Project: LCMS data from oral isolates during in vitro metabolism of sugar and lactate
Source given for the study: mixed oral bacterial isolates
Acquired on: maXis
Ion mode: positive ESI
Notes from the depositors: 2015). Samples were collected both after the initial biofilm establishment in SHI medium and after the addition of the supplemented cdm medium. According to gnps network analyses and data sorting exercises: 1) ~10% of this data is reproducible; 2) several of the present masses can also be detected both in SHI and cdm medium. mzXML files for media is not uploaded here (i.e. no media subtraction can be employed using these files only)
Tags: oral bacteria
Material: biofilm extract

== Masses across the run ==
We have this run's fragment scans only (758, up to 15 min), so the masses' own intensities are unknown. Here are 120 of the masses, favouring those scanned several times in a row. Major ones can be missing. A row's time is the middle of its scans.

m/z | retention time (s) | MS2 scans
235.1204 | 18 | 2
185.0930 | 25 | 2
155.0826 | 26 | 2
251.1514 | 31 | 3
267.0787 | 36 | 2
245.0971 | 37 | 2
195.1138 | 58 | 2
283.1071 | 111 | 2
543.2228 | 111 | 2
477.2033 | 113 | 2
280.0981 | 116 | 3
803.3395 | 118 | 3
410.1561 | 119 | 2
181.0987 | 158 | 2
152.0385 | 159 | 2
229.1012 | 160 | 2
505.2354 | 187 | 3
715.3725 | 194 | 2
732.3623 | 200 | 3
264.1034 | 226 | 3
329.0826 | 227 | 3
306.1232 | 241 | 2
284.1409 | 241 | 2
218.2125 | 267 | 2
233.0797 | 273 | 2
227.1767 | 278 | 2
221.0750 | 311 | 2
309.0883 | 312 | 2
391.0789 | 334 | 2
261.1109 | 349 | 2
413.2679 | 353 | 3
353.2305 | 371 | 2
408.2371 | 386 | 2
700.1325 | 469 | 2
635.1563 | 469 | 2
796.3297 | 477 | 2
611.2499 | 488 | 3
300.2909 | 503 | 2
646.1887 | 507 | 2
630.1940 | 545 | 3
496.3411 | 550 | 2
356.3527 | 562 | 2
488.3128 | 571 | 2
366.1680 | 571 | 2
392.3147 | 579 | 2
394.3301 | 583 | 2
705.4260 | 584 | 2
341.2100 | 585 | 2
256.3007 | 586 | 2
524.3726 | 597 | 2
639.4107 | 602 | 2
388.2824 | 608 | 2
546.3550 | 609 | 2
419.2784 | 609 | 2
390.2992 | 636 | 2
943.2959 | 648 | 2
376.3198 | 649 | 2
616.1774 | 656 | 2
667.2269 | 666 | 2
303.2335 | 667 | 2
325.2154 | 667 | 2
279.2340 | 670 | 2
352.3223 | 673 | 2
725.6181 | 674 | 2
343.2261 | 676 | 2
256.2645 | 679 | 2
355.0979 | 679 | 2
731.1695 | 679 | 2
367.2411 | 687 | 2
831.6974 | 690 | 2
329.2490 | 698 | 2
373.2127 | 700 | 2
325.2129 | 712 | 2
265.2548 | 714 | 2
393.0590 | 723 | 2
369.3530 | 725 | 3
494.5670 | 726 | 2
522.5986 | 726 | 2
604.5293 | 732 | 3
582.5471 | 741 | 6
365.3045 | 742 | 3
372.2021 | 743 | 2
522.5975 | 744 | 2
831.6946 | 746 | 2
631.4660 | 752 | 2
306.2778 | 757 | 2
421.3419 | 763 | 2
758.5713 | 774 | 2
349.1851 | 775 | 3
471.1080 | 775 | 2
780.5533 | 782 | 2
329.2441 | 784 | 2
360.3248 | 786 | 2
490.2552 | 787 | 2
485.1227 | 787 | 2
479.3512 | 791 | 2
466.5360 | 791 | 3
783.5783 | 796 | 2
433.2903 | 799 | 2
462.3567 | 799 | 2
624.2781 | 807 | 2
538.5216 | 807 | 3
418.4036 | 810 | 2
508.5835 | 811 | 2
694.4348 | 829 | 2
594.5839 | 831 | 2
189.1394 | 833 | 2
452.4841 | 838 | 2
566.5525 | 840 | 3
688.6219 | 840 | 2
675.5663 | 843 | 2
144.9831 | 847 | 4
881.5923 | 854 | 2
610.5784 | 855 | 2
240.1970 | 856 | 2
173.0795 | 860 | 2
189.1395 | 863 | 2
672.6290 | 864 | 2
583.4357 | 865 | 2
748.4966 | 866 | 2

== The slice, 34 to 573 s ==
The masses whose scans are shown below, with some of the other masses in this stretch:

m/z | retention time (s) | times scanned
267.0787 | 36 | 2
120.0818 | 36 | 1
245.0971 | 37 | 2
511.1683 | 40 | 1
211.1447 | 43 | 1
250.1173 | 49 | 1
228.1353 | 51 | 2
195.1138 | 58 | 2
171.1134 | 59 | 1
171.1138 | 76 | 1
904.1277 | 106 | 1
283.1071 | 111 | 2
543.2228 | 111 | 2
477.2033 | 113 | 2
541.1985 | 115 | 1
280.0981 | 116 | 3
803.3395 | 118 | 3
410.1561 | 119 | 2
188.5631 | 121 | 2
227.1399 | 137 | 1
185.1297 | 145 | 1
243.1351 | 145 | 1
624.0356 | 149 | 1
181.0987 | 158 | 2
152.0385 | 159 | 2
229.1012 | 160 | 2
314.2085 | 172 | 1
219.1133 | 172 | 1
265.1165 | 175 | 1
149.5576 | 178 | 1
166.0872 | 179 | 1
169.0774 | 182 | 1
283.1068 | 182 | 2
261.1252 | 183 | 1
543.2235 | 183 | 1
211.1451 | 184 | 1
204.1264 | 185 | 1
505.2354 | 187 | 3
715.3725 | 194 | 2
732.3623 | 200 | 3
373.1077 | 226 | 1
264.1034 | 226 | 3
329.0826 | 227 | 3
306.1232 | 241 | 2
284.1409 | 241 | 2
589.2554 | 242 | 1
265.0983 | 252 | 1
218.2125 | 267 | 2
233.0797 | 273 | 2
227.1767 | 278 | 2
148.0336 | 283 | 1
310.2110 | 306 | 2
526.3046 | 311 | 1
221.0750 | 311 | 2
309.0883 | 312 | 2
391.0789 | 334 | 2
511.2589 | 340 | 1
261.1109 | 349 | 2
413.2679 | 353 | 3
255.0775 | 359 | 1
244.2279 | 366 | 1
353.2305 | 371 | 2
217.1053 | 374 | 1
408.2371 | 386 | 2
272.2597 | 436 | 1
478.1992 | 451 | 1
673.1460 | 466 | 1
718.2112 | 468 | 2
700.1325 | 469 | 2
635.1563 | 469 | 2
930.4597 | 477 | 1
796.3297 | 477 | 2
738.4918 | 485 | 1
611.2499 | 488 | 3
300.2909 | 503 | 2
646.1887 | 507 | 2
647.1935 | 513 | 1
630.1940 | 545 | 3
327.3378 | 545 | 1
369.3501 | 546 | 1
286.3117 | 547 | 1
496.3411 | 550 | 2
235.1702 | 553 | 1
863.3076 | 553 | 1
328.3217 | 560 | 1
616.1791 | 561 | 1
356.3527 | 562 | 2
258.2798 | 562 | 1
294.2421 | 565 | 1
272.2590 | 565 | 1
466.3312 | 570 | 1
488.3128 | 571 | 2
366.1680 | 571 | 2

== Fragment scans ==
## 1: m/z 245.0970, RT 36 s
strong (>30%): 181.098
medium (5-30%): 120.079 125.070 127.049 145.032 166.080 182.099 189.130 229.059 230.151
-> C10H17N2O3S+; most likely C10H16N2O3S as [M+H]+. No structure assigned. This scan alone may not settle the call.
Peaks:
120.079 C8H10N+
125.070 C6H9N2O+
127.049 C5H7N2O2+
145.032 C6H9O2S+
Possible structures for C10H16N2O3S [M+H]+ (probability):
0.15 Cyclo(L-Pro-OMet), C[S+]([O-])CCC1NC(=O)C2CCCN2C1=O
0.85 not listed

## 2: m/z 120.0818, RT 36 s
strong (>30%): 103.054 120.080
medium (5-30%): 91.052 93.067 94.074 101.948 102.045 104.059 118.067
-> Composition C8H10N+; not identified further. This scan alone may not settle the call.
Peaks:
103.054 C8H7+
120.080 precursor

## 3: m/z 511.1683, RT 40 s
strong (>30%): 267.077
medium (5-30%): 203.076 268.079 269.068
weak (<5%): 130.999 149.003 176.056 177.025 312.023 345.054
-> Elutes with scan 1, and together they fit one molecule, C10H16N2O3S, as [M+H]+ there and [2M+Na]+ here. The ion is then C20H32N4NaO6S2+.
Peaks:
312.023 C9H11N3NaO6S+

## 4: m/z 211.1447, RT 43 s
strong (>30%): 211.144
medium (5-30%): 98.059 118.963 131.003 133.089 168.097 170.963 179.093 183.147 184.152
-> Best ion formula, uncertain: C11H19N2O2+. The call may need more than this one scan.

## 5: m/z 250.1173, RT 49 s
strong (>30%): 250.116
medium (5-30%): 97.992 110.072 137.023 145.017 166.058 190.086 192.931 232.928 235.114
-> Best ion formula, uncertain: C10H17N3NaO3+. Another ion of the same compound would help confirm this.

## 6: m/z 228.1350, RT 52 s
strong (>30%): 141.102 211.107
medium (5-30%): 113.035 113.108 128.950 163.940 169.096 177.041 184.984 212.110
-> Best ion formula, uncertain: C10H18N3O3+.
Peaks:
113.035 C4H5N2O2+
113.108 C6H13N2+
141.102 C7H13N2O+
169.096 C8H13N2O2+
211.107 C10H15N2O3+
Possible structures for C10H17N3O3 [M+H]+ (probability):
0.15 CC(C)CC1NC(=O)C(CC(N)=O)NC1=O
0.08 Cordycedipeptide A, CCC(C)C1NC(=O)C(CC(N)=O)NC1=O
0.77 not listed

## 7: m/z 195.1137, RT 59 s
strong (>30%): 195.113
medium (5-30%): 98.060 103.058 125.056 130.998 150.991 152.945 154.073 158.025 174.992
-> Best ion formula, uncertain: C10H15N2O2+. This scan alone may not settle the call.

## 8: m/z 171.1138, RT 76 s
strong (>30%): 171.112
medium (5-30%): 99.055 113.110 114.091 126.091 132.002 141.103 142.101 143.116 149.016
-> Composition C8H15N2O2+; not identified further. This scan alone may not settle the call.

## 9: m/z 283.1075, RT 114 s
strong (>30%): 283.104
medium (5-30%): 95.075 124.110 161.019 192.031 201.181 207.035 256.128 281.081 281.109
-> Best ion formula, uncertain: C14H16N2NaO3+. Another ion of the same compound would help confirm this.

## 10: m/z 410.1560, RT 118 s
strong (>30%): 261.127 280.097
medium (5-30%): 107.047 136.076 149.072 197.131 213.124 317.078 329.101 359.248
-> Ranked ion formulas (unconfirmed): C18H24N3O8+, score 0.14.

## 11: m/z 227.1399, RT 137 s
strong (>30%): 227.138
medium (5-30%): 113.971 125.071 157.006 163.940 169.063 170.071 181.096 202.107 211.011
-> Composition C11H19N2O3+; not identified further. This scan alone may not settle the call.

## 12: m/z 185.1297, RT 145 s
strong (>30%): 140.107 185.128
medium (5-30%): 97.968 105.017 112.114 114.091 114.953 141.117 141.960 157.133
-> Best ion formula, uncertain: C9H17N2O2+.

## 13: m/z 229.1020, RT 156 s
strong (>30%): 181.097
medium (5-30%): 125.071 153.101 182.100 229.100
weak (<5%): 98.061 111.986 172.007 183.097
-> [M+H]+ of C10H16N2O2S; a weak lead is cyclo(methionylpropyl), CSCCC1NC(=O)C2CCCN2C1=O or something close to it.
Peaks:
125.071 C6H9N2O+
153.101 C8H13N2O+
181.097 C9H13N2O2+
229.100 precursor

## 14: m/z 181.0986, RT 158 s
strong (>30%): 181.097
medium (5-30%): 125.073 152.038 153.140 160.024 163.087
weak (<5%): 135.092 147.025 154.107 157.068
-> Best ion formula, uncertain: C9H13N2O2+. This scan alone may not settle the call.

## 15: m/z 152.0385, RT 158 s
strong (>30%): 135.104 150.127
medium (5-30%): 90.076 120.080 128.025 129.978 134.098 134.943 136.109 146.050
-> Unknown.

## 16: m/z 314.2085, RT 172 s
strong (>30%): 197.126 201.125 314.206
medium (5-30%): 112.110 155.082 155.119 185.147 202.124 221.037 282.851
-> C15H28N3O4+; most likely C15H27N3O4 as [M+H]+. No structure assigned. This scan alone may not settle the call.
Peaks:
112.110 C7H14N+
155.082 C7H11N2O2+
155.119 C8H15N2O+
197.126 C10H17N2O2+
202.124 C13H16NO+
314.206 precursor
Possible structures for C15H27N3O4 [M+H]+ (probability):
0.15 CC(C)CC(N)C(=O)N1CCC(C(=O)NC(C)C(=O)O)CC1
0.85 not listed

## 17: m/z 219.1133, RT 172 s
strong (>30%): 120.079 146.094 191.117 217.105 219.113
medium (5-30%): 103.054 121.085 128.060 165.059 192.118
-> Best ion formula, uncertain: C12H15N2O2+.

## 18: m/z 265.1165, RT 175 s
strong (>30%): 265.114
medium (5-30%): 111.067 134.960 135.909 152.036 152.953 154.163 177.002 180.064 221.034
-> Composition C11H18N2NaO4+; not identified further. Another ion of the same compound would help confirm this.

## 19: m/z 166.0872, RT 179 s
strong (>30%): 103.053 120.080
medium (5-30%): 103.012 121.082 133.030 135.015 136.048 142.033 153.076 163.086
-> C9H12NO2+; most likely C9H11NO2 as [M+H]+. No structure assigned. Much of the strong signal is not assigned to this ion.

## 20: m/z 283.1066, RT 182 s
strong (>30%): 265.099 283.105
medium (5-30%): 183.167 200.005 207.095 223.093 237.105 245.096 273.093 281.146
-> Best ion formula, uncertain: C16H15N2O3+. This scan alone may not settle the call.

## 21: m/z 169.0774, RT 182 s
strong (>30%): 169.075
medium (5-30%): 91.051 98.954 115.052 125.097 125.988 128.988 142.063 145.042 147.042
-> Best ion formula, uncertain: C11H9N2+. This scan alone may not settle the call.

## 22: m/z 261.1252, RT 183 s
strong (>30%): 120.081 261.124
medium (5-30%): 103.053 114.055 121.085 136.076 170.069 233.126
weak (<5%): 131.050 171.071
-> Tentative: cyclo(Phe-4-Hyp) (C14H16N2O3, [M+H]+), O=C1NC(Cc2ccccc2)C(=O)N2CC(O)CC12, or a close isomer.
Peaks:
103.053 C8H7+
114.055 C5H8NO2+
120.081 C8H10N+
131.050 C9H7O+
233.126 C13H17N2O2+
261.124 precursor

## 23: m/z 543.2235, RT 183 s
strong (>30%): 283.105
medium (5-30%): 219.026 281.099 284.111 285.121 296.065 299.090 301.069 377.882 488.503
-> Appears at about the same time as scan 22, and together they fit one molecule, C14H16N2O3, as [M+H]+ there and [2M+Na]+ here. The ion is then C28H32N4NaO6+.

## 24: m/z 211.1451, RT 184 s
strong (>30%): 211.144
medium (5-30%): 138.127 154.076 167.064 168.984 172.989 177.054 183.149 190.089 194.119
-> [M+H]+ of C11H18N2O2; a weak lead is Cyclo(proline-leucine), CC(C)CC1NC(=O)C2CCCN2C1=O or something close to it.

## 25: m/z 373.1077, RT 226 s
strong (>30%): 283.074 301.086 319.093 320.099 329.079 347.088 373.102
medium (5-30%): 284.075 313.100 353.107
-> Ranked ion formulas (unconfirmed): C15H21N2O7S+, score 0.11.

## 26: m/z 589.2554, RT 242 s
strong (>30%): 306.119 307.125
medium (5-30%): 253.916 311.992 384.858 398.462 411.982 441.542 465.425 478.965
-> [2M+Na]+ of C16H17N3O2: cyclo(L-Trp-L-Pro), O=C1NC(Cc2c[nH]c3ccccc23)C(=O)N2CCCC12, or an isomer much like it. Another ion of the same compound would help confirm this.

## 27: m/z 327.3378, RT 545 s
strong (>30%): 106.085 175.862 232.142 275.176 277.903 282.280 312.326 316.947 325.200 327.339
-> Best ion formula, uncertain: C20H43N2O+. Much of the strong signal is not assigned to this ion.

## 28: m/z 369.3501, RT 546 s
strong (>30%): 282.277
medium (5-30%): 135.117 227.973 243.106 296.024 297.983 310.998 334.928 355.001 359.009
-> Best ion formula, uncertain: C22H45N2O2+. This scan alone may not settle the call. Much of the strong signal is not assigned to this ion.

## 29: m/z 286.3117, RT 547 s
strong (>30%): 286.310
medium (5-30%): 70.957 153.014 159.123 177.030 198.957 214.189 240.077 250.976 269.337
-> Best ion formula, uncertain: C18H40NO+. This scan alone may not settle the call.

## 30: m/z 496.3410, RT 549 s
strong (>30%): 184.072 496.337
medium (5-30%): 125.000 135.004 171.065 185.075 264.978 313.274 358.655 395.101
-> Best ion formula, uncertain: C24H51NO7P+.

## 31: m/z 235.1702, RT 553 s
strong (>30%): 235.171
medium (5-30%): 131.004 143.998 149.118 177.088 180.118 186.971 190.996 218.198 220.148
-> Best ion formula, uncertain: C15H23O2+. This scan alone may not settle the call.

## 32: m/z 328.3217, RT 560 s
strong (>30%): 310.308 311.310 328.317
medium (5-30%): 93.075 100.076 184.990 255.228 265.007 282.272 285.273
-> Composition C20H42NO2+; not identified further.

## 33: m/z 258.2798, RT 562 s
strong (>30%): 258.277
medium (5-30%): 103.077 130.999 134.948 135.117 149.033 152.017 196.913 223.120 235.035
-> Best ion formula, uncertain: C16H36NO+. This scan alone may not settle the call.

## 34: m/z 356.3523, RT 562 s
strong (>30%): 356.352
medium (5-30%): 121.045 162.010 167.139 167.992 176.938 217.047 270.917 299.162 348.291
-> Best ion formula, uncertain: C22H46NO2+. This scan alone may not settle the call.

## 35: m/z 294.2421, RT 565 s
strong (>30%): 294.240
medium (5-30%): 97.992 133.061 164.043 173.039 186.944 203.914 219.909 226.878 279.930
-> Composition C16H33NNaO2+; not identified further. Another ion of the same compound would help confirm this.

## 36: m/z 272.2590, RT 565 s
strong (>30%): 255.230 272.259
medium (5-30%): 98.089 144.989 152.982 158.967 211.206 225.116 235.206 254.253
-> Best ion formula, uncertain: C16H34NO2+.

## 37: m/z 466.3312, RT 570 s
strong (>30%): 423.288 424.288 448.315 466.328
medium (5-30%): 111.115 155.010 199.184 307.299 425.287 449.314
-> C23H49NO6P+; most likely C23H48NO6P as [M+H]+. No structure assigned.
Peaks:
111.115 C8H15+
155.010 C3H8O5P+
307.299 C21H39O+
423.288 C21H44O6P+
448.315 C23H47NO5P+
466.328 precursor

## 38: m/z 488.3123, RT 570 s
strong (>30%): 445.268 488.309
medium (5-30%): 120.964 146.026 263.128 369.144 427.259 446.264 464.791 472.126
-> Elutes with scan 37, and the two masses fit one molecule, C23H48NO6P, as [M+H]+ there and [M+Na]+ here. Tentatively the lipid LPE O-18:1 (C23H48NO6P, [M+Na]+).

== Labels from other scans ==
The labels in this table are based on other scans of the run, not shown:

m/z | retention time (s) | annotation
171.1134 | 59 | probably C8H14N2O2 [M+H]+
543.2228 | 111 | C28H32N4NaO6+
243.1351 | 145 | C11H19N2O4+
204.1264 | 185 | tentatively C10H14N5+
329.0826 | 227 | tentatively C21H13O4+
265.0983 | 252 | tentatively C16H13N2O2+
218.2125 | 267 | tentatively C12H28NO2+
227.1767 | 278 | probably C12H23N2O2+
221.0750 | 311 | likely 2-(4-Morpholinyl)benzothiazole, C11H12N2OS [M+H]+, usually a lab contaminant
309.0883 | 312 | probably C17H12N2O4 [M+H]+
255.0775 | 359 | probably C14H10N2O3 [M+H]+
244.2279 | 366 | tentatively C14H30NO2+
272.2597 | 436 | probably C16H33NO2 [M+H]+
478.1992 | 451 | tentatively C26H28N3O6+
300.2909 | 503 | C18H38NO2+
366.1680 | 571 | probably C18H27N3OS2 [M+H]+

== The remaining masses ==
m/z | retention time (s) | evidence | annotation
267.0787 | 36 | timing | probably [M+Na]+ of the molecule that gives 245.0971 (C10H16N2O3S)
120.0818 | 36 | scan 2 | probably C8H10N+
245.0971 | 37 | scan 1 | probably C10H16N2O3S [M+H]+
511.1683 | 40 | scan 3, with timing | probably [2M+Na]+ of the molecule that gives 245.0971 (C10H16N2O3S)
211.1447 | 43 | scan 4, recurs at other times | tentatively C11H19N2O2+ (perhaps background, or a peak's tail)
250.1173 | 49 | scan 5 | tentatively C10H17N3NaO3+
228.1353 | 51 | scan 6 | tentatively C10H18N3O3+
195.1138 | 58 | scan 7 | tentatively C10H15N2O2+
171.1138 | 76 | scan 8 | probably C8H15N2O2+
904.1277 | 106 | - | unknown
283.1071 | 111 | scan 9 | tentatively C14H16N2NaO3+
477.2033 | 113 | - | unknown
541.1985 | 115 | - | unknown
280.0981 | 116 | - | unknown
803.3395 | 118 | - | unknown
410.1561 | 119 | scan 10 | unknown
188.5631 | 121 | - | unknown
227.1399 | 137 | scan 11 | probably C11H19N2O3+
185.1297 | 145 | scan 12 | tentatively C9H17N2O2+
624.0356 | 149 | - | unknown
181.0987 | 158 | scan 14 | tentatively C9H13N2O2+
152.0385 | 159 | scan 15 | unknown
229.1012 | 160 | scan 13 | tentatively cyclo(methionylpropyl) or an isomer, C10H16N2O2S [M+H]+
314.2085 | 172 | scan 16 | probably C15H27N3O4 [M+H]+
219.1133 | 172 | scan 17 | tentatively C12H15N2O2+
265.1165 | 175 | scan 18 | probably C11H18N2NaO4+
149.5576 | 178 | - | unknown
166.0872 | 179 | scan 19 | probably C9H11NO2 [M+H]+ (the spectrum may be mixed)
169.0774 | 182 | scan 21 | tentatively C11H9N2+
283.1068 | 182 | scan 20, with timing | tentatively C16H15N2O3+, though it may just be [M+Na]+ of the molecule that gives 261.1252 (tentatively cyclo(Phe-4-Hyp) or an isomer)
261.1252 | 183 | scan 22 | tentatively cyclo(Phe-4-Hyp) or an isomer, C14H16N2O3 [M+H]+
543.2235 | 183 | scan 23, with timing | probably [2M+Na]+ of the molecule that gives 261.1252 (tentatively cyclo(Phe-4-Hyp) or an isomer)
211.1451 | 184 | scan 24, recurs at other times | tentatively Cyclo(proline-leucine) or an isomer, C11H18N2O2 [M+H]+ (perhaps background, or a peak's tail)
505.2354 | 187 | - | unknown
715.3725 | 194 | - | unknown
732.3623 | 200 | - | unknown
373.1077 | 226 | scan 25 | unknown
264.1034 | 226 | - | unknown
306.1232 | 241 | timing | probably [M+Na]+ of the molecule that gives 589.2554 (likely cyclo(L-Trp-L-Pro) or an isomer)
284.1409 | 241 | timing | probably [M+H]+ of the molecule that gives 589.2554 (likely cyclo(L-Trp-L-Pro) or an isomer)
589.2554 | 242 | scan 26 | likely cyclo(L-Trp-L-Pro) or an isomer, C16H17N3O2 [2M+Na]+
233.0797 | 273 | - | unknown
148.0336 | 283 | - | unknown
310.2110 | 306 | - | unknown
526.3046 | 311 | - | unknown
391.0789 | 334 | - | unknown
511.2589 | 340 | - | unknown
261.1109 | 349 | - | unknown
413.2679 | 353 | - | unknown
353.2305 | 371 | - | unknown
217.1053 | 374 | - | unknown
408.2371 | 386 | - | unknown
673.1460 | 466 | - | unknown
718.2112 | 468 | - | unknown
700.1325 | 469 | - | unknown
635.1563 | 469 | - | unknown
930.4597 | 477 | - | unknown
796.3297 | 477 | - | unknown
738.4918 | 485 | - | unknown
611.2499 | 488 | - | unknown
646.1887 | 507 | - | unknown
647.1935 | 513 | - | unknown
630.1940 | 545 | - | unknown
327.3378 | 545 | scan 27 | tentatively C20H43N2O+ (the spectrum may be mixed)
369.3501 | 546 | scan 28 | tentatively C22H45N2O2+ (the spectrum may be mixed)
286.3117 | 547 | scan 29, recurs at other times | tentatively C18H40NO+ (perhaps background, or a peak's tail)
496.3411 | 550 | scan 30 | tentatively C24H51NO7P+
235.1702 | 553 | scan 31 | tentatively C15H23O2+
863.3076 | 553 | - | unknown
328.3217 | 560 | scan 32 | probably C20H42NO2+
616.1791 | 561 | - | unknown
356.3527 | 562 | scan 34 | tentatively C22H46NO2+
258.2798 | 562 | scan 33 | tentatively C16H36NO+
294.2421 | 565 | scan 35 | probably C16H33NNaO2+
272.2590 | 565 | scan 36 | tentatively C16H34NO2+
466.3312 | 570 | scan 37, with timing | probably [M+H]+ of the molecule that gives 488.3128 (tentatively LPE O-18:1)
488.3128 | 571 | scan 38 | tentatively LPE O-18:1, C23H48NO6P [M+Na]+

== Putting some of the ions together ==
- At 37 s, 3 masses probably come from one molecule, C10H16N2O3S: 245.0971 [M+H]+, 267.0787 [M+Na]+ and 511.1683 [2M+Na]+.
- At 183 s, 2 masses probably come from one molecule, tentatively cyclo(Phe-4-Hyp) or an isomer (C14H16N2O3): 261.1252 [M+H]+ and 543.2235 [2M+Na]+.
- At 242 s, 3 masses probably come from one molecule, likely cyclo(L-Trp-L-Pro) or an isomer (C16H17N3O2): 589.2554 [2M+Na]+, 284.1409 [M+H]+ and 306.1232 [M+Na]+.
- At 571 s, 2 masses probably come from one molecule, tentatively LPE O-18:1 (C23H48NO6P): 488.3128 [M+Na]+ and 466.3312 [M+H]+.